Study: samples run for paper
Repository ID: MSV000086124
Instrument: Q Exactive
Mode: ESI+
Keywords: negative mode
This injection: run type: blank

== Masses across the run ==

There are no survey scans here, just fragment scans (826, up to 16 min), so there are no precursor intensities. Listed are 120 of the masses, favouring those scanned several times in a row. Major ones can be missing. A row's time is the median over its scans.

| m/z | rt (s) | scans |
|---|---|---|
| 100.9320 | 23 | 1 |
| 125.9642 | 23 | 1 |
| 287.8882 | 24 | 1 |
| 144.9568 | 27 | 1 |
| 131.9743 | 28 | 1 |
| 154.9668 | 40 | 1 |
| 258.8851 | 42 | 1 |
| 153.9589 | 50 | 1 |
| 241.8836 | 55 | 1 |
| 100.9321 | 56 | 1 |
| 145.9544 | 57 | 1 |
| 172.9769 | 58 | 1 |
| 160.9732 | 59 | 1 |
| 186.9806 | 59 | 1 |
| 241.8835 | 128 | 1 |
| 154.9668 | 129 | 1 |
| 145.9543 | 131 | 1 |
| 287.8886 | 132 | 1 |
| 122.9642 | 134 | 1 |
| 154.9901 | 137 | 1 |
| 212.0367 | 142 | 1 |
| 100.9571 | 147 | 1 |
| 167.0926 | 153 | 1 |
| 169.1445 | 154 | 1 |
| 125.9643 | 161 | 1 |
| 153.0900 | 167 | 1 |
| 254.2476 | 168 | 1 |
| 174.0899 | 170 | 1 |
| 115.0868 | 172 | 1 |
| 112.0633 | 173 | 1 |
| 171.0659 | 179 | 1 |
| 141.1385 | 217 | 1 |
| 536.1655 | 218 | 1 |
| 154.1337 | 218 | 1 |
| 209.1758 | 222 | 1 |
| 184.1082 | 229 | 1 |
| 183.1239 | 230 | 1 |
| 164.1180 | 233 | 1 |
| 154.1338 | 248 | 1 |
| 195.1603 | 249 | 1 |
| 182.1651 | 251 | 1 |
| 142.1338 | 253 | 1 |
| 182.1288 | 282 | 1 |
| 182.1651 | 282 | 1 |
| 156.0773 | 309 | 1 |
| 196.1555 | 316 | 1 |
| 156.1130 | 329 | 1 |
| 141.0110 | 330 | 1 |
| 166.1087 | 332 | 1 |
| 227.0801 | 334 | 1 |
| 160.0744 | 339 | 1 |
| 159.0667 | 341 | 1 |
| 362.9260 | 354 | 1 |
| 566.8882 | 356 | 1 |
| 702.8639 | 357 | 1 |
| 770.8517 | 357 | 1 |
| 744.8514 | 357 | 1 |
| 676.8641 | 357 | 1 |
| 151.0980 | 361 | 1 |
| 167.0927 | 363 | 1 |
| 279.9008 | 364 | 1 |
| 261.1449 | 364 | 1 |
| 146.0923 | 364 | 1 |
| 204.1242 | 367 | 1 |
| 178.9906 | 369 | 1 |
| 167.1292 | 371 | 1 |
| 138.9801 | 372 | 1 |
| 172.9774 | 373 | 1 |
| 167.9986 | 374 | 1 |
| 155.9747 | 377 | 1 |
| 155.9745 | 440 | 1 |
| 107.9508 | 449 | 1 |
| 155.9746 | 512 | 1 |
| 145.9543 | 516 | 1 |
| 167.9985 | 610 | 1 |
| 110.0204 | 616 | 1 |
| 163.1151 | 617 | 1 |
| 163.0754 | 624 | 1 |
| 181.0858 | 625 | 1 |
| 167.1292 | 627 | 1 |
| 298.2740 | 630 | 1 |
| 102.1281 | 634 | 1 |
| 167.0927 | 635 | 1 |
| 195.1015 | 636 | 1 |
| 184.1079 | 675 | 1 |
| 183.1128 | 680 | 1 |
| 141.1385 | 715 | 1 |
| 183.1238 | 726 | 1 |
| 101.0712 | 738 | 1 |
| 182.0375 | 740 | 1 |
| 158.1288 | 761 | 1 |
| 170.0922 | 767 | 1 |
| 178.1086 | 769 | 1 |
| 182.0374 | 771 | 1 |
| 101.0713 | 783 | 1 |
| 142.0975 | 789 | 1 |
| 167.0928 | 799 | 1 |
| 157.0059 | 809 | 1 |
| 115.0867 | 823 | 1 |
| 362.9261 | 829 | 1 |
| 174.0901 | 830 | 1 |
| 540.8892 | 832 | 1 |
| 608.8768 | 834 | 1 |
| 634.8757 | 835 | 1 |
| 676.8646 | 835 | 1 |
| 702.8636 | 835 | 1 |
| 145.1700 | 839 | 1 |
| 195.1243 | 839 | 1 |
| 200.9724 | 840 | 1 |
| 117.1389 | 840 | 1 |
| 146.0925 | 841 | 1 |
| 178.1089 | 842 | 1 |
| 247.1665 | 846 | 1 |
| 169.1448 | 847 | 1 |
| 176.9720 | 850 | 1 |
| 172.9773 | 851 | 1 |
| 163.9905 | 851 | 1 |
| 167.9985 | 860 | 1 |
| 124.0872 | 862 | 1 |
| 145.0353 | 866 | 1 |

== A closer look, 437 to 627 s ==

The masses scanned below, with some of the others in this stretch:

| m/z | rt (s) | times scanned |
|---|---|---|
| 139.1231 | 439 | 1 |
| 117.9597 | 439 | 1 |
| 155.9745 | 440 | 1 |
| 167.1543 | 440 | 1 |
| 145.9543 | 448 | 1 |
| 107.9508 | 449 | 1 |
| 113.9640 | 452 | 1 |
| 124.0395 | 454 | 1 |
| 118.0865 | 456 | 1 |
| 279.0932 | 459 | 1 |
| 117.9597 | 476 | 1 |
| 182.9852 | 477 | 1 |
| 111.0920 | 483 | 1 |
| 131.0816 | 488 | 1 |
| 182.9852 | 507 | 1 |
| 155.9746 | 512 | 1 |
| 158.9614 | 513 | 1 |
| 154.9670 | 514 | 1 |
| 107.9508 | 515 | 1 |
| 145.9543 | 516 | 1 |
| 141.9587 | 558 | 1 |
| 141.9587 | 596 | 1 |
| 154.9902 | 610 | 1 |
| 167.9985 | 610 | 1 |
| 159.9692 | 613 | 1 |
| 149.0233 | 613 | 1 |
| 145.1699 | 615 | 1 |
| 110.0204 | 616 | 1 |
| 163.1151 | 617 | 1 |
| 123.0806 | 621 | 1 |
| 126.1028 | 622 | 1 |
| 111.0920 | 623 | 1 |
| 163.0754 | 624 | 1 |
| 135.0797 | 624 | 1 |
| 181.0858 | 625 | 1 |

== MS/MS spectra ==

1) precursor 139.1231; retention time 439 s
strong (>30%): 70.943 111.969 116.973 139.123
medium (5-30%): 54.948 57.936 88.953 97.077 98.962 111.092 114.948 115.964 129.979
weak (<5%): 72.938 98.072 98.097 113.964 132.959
Best ion formula, uncertain: C8H15N2+. This spectrum alone may not be enough to confirm it. Much of the strong signal is not assigned to this ion.

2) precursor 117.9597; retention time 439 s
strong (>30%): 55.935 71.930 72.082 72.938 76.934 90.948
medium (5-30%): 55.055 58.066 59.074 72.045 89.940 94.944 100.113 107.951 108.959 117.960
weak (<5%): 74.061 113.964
Likely inorganic or metal-containing ion. Estimated probability 0.80.

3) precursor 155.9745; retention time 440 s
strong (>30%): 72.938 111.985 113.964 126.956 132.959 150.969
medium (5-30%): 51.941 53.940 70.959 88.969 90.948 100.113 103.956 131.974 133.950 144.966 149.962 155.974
Likely inorganic or metal-containing ion. Estimated probability 0.80.

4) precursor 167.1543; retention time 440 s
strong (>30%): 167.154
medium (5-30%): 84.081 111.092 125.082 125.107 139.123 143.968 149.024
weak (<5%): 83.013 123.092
Losses from the precursor: C2H4 to 139.123, C3H6 to 125.107, C4H8 to 111.092. Low-mass fragments fit 84.081 C5H10N+. No formula scored well. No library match.

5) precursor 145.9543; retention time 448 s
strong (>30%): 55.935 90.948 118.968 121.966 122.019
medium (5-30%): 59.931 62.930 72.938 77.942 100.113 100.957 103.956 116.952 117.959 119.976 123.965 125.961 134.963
Likely inorganic or metal-containing ion. Estimated probability 0.80.

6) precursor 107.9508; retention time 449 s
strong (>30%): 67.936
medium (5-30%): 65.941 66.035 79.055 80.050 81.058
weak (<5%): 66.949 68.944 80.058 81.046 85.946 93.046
Likely inorganic or metal-containing ion. Estimated probability 0.80.

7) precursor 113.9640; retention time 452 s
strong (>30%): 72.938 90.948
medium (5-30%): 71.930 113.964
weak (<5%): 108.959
Likely inorganic or metal-containing ion. Estimated probability 0.80.

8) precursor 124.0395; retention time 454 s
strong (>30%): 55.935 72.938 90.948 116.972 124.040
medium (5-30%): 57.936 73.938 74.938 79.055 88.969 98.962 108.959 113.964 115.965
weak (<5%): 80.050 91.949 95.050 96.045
Likely inorganic or metal-containing ion. Estimated probability 0.80.

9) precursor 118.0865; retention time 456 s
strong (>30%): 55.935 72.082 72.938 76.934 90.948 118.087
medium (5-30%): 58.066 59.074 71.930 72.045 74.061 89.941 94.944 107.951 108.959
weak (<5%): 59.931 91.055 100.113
Best ion formula, uncertain: C5H12NO2+. Much of the strong signal is not assigned to this ion.

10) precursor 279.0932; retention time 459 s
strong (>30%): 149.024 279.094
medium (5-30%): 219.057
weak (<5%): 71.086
Ion formula C18H16OP+; adduct and structure open. A better scan would help confirm this.

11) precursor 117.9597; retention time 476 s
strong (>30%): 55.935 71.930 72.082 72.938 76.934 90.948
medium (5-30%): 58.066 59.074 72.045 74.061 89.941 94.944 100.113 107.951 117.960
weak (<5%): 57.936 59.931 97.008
Likely inorganic or metal-containing ion. Estimated probability 0.80.

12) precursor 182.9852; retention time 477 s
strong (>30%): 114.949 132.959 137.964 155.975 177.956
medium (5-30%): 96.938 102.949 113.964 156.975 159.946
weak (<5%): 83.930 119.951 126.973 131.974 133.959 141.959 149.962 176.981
Likely inorganic or metal-containing ion. Estimated probability 0.80.

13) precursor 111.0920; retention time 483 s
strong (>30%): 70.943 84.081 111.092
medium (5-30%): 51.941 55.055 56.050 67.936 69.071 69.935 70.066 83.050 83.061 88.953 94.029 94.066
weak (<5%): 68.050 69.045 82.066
Ion formula C6H11N2+; adduct and structure open.

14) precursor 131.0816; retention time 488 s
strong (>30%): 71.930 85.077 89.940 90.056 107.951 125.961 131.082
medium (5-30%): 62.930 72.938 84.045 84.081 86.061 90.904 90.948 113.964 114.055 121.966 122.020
Best ion formula, uncertain: C5H11N2O2+. Much of the strong signal is not assigned to this ion.

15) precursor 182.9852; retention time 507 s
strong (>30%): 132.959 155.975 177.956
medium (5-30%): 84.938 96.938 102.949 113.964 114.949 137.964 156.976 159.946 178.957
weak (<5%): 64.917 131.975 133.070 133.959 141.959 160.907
Likely inorganic or metal-containing ion. Estimated probability 0.80.

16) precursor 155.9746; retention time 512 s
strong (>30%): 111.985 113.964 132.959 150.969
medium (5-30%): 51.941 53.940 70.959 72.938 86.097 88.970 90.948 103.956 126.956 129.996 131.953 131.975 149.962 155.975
Likely inorganic or metal-containing ion. Estimated probability 0.80.

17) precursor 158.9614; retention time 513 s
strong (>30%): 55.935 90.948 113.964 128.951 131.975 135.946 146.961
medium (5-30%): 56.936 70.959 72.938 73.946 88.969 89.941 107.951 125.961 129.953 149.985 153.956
Likely salt cluster ion. Estimated probability 0.80.

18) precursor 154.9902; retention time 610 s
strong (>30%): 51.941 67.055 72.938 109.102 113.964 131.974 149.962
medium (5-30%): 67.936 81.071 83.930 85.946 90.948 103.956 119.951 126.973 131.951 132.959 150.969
Likely inorganic or metal-containing ion. Estimated probability 0.80.

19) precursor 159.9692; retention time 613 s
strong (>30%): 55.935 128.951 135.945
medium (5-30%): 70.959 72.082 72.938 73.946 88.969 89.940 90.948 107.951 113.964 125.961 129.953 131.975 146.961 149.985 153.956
Likely inorganic or metal-containing ion. Estimated probability 0.80.

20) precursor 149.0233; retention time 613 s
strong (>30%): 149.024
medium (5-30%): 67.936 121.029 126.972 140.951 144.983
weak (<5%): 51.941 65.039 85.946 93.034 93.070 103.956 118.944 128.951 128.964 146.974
Best ion formula, uncertain: C8H5O3+.

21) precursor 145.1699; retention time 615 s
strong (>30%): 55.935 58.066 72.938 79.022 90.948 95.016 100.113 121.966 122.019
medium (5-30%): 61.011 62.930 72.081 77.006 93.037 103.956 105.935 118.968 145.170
Likely formula C8H20N2 ([M+H]+, ion C8H21N2+). Much of the strong signal is not assigned to this ion.

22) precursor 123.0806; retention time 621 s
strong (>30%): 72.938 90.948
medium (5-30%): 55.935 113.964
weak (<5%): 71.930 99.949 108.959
Best ion formula, uncertain: C8H11O+. This spectrum alone may not be enough to confirm it. Much of the strong signal is not assigned to this ion.

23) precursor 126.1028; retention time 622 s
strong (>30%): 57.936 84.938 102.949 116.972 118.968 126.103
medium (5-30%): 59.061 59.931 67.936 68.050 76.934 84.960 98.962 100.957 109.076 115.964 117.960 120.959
Likely formula C6H11N3 ([M+H]+, ion C6H12N3+). Much of the strong signal is not assigned to this ion.

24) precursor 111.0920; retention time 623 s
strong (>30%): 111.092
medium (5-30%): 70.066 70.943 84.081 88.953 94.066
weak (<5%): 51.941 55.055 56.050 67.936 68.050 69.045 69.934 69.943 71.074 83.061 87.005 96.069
Ion formula C6H11N2+; adduct and structure open. Estimated probability 1.00.
Peaks:
55.055 C4H7+ (loss of C2H4N2)
56.050 C3H6N+ (loss of C3H5N)
68.050 C4H6N+ (loss of C2H5N)
69.045 C3H5N2+ (loss of C3H6)
70.066 C4H8N+ (loss of C2H3N)
83.061 C4H7N2+ (loss of C2H4)
84.081 C5H10N+ (loss of HCN)
94.066 C6H8N+ (loss of NH3)
111.092 C6H11N2+ (precursor)

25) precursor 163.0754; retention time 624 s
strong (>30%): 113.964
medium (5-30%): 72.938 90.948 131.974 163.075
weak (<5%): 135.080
Ion formula C10H11O2+; adduct and structure open. Much of the strong signal is not assigned to this ion.

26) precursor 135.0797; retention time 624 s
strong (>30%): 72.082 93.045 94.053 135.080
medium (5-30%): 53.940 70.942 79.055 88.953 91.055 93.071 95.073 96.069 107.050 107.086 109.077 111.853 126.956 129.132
Ion formula C9H11O+; adduct and structure open. Possibly formed in the source.

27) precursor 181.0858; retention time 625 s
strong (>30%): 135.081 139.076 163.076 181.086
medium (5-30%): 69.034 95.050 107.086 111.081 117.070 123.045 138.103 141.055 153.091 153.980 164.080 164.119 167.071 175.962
Likely formula C10H12O3 ([M+H]+, ion C10H13O3+). Estimated probability 0.84.
Peaks:
69.034 C4H5O+
95.050 C6H7O+ (loss of C4H6O2)
107.086 C8H11+ (loss of C2H2O3)
111.081 C7H11O+ (loss of C3H2O2)
117.070 C9H9+ (loss of CH2O2 + H2O)
123.045 C7H7O2+ (loss of C3H6O)
135.081 C9H11O+ (loss of CH2O2)
139.076 C8H11O2+ (loss of C2H2O)
141.055 C7H9O3+ (loss of C3H4)
153.091 C9H13O2+ (loss of CO)
163.076 C10H11O2+ (loss of H2O)
167.071 C9H11O3+ (loss of CH2)
181.086 C10H13O3+ (precursor)

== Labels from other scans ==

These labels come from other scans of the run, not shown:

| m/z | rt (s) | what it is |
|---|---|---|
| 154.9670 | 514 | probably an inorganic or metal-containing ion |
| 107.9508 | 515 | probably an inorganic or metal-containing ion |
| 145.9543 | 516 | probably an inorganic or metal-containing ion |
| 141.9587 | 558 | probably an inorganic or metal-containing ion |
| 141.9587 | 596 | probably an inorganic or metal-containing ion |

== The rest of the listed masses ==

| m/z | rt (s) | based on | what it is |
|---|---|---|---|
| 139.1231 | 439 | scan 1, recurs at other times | tentatively C8H15N2+ (the spectrum may be mixed) (perhaps background, or a peak's tail) |
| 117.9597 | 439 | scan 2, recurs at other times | probably an inorganic or metal-containing ion (perhaps background, or a peak's tail) |
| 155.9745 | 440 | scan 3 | probably an inorganic or metal-containing ion |
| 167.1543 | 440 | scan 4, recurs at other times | unknown (perhaps background, or a peak's tail) |
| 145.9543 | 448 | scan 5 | probably an inorganic or metal-containing ion |
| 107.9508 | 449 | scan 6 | probably an inorganic or metal-containing ion |
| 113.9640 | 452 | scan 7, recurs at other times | probably an inorganic or metal-containing ion (perhaps background, or a peak's tail) |
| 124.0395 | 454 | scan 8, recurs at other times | probably an inorganic or metal-containing ion (perhaps background, or a peak's tail) |
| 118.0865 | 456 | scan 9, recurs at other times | tentatively C5H12NO2+ (the spectrum may be mixed) (perhaps background, or a peak's tail) |
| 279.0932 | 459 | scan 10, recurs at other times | probably C18H16OP+ (perhaps background, or a peak's tail) |
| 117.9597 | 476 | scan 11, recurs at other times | probably an inorganic or metal-containing ion (perhaps background, or a peak's tail) |
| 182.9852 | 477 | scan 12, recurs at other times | probably an inorganic or metal-containing ion (perhaps background, or a peak's tail) |
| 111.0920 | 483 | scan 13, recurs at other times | probably C6H11N2+ (perhaps background, or a peak's tail) |
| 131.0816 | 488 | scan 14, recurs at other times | tentatively C5H11N2O2+ (the spectrum may be mixed) (perhaps background, or a peak's tail) |
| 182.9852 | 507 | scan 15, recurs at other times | probably an inorganic or metal-containing ion (perhaps background, or a peak's tail) |
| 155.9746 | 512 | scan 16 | probably an inorganic or metal-containing ion |
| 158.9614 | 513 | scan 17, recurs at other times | probably a salt cluster ion (perhaps background, or a peak's tail) |
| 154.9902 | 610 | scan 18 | probably an inorganic or metal-containing ion |
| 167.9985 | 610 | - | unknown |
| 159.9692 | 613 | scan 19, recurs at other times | probably an inorganic or metal-containing ion (perhaps background, or a peak's tail) |
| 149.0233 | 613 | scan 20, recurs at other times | tentatively C8H5O3+ (perhaps background, or a peak's tail) |
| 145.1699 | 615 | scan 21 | probably C8H20N2 [M+H]+ (the spectrum may be mixed) |
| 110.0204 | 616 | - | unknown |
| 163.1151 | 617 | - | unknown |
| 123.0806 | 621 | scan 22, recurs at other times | tentatively C8H11O+ (the spectrum may be mixed) (perhaps background, or a peak's tail) |
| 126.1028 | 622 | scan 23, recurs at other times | probably C6H11N3 [M+H]+ (the spectrum may be mixed) (perhaps background, or a peak's tail) |
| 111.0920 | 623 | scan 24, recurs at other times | C6H11N2+ (perhaps background, or a peak's tail) |
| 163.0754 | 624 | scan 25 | probably C10H11O2+ (the spectrum may be mixed) |
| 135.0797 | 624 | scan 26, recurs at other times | probably C9H11O+ (perhaps background, or a peak's tail) |
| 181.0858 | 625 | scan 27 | probably C10H12O3 [M+H]+ |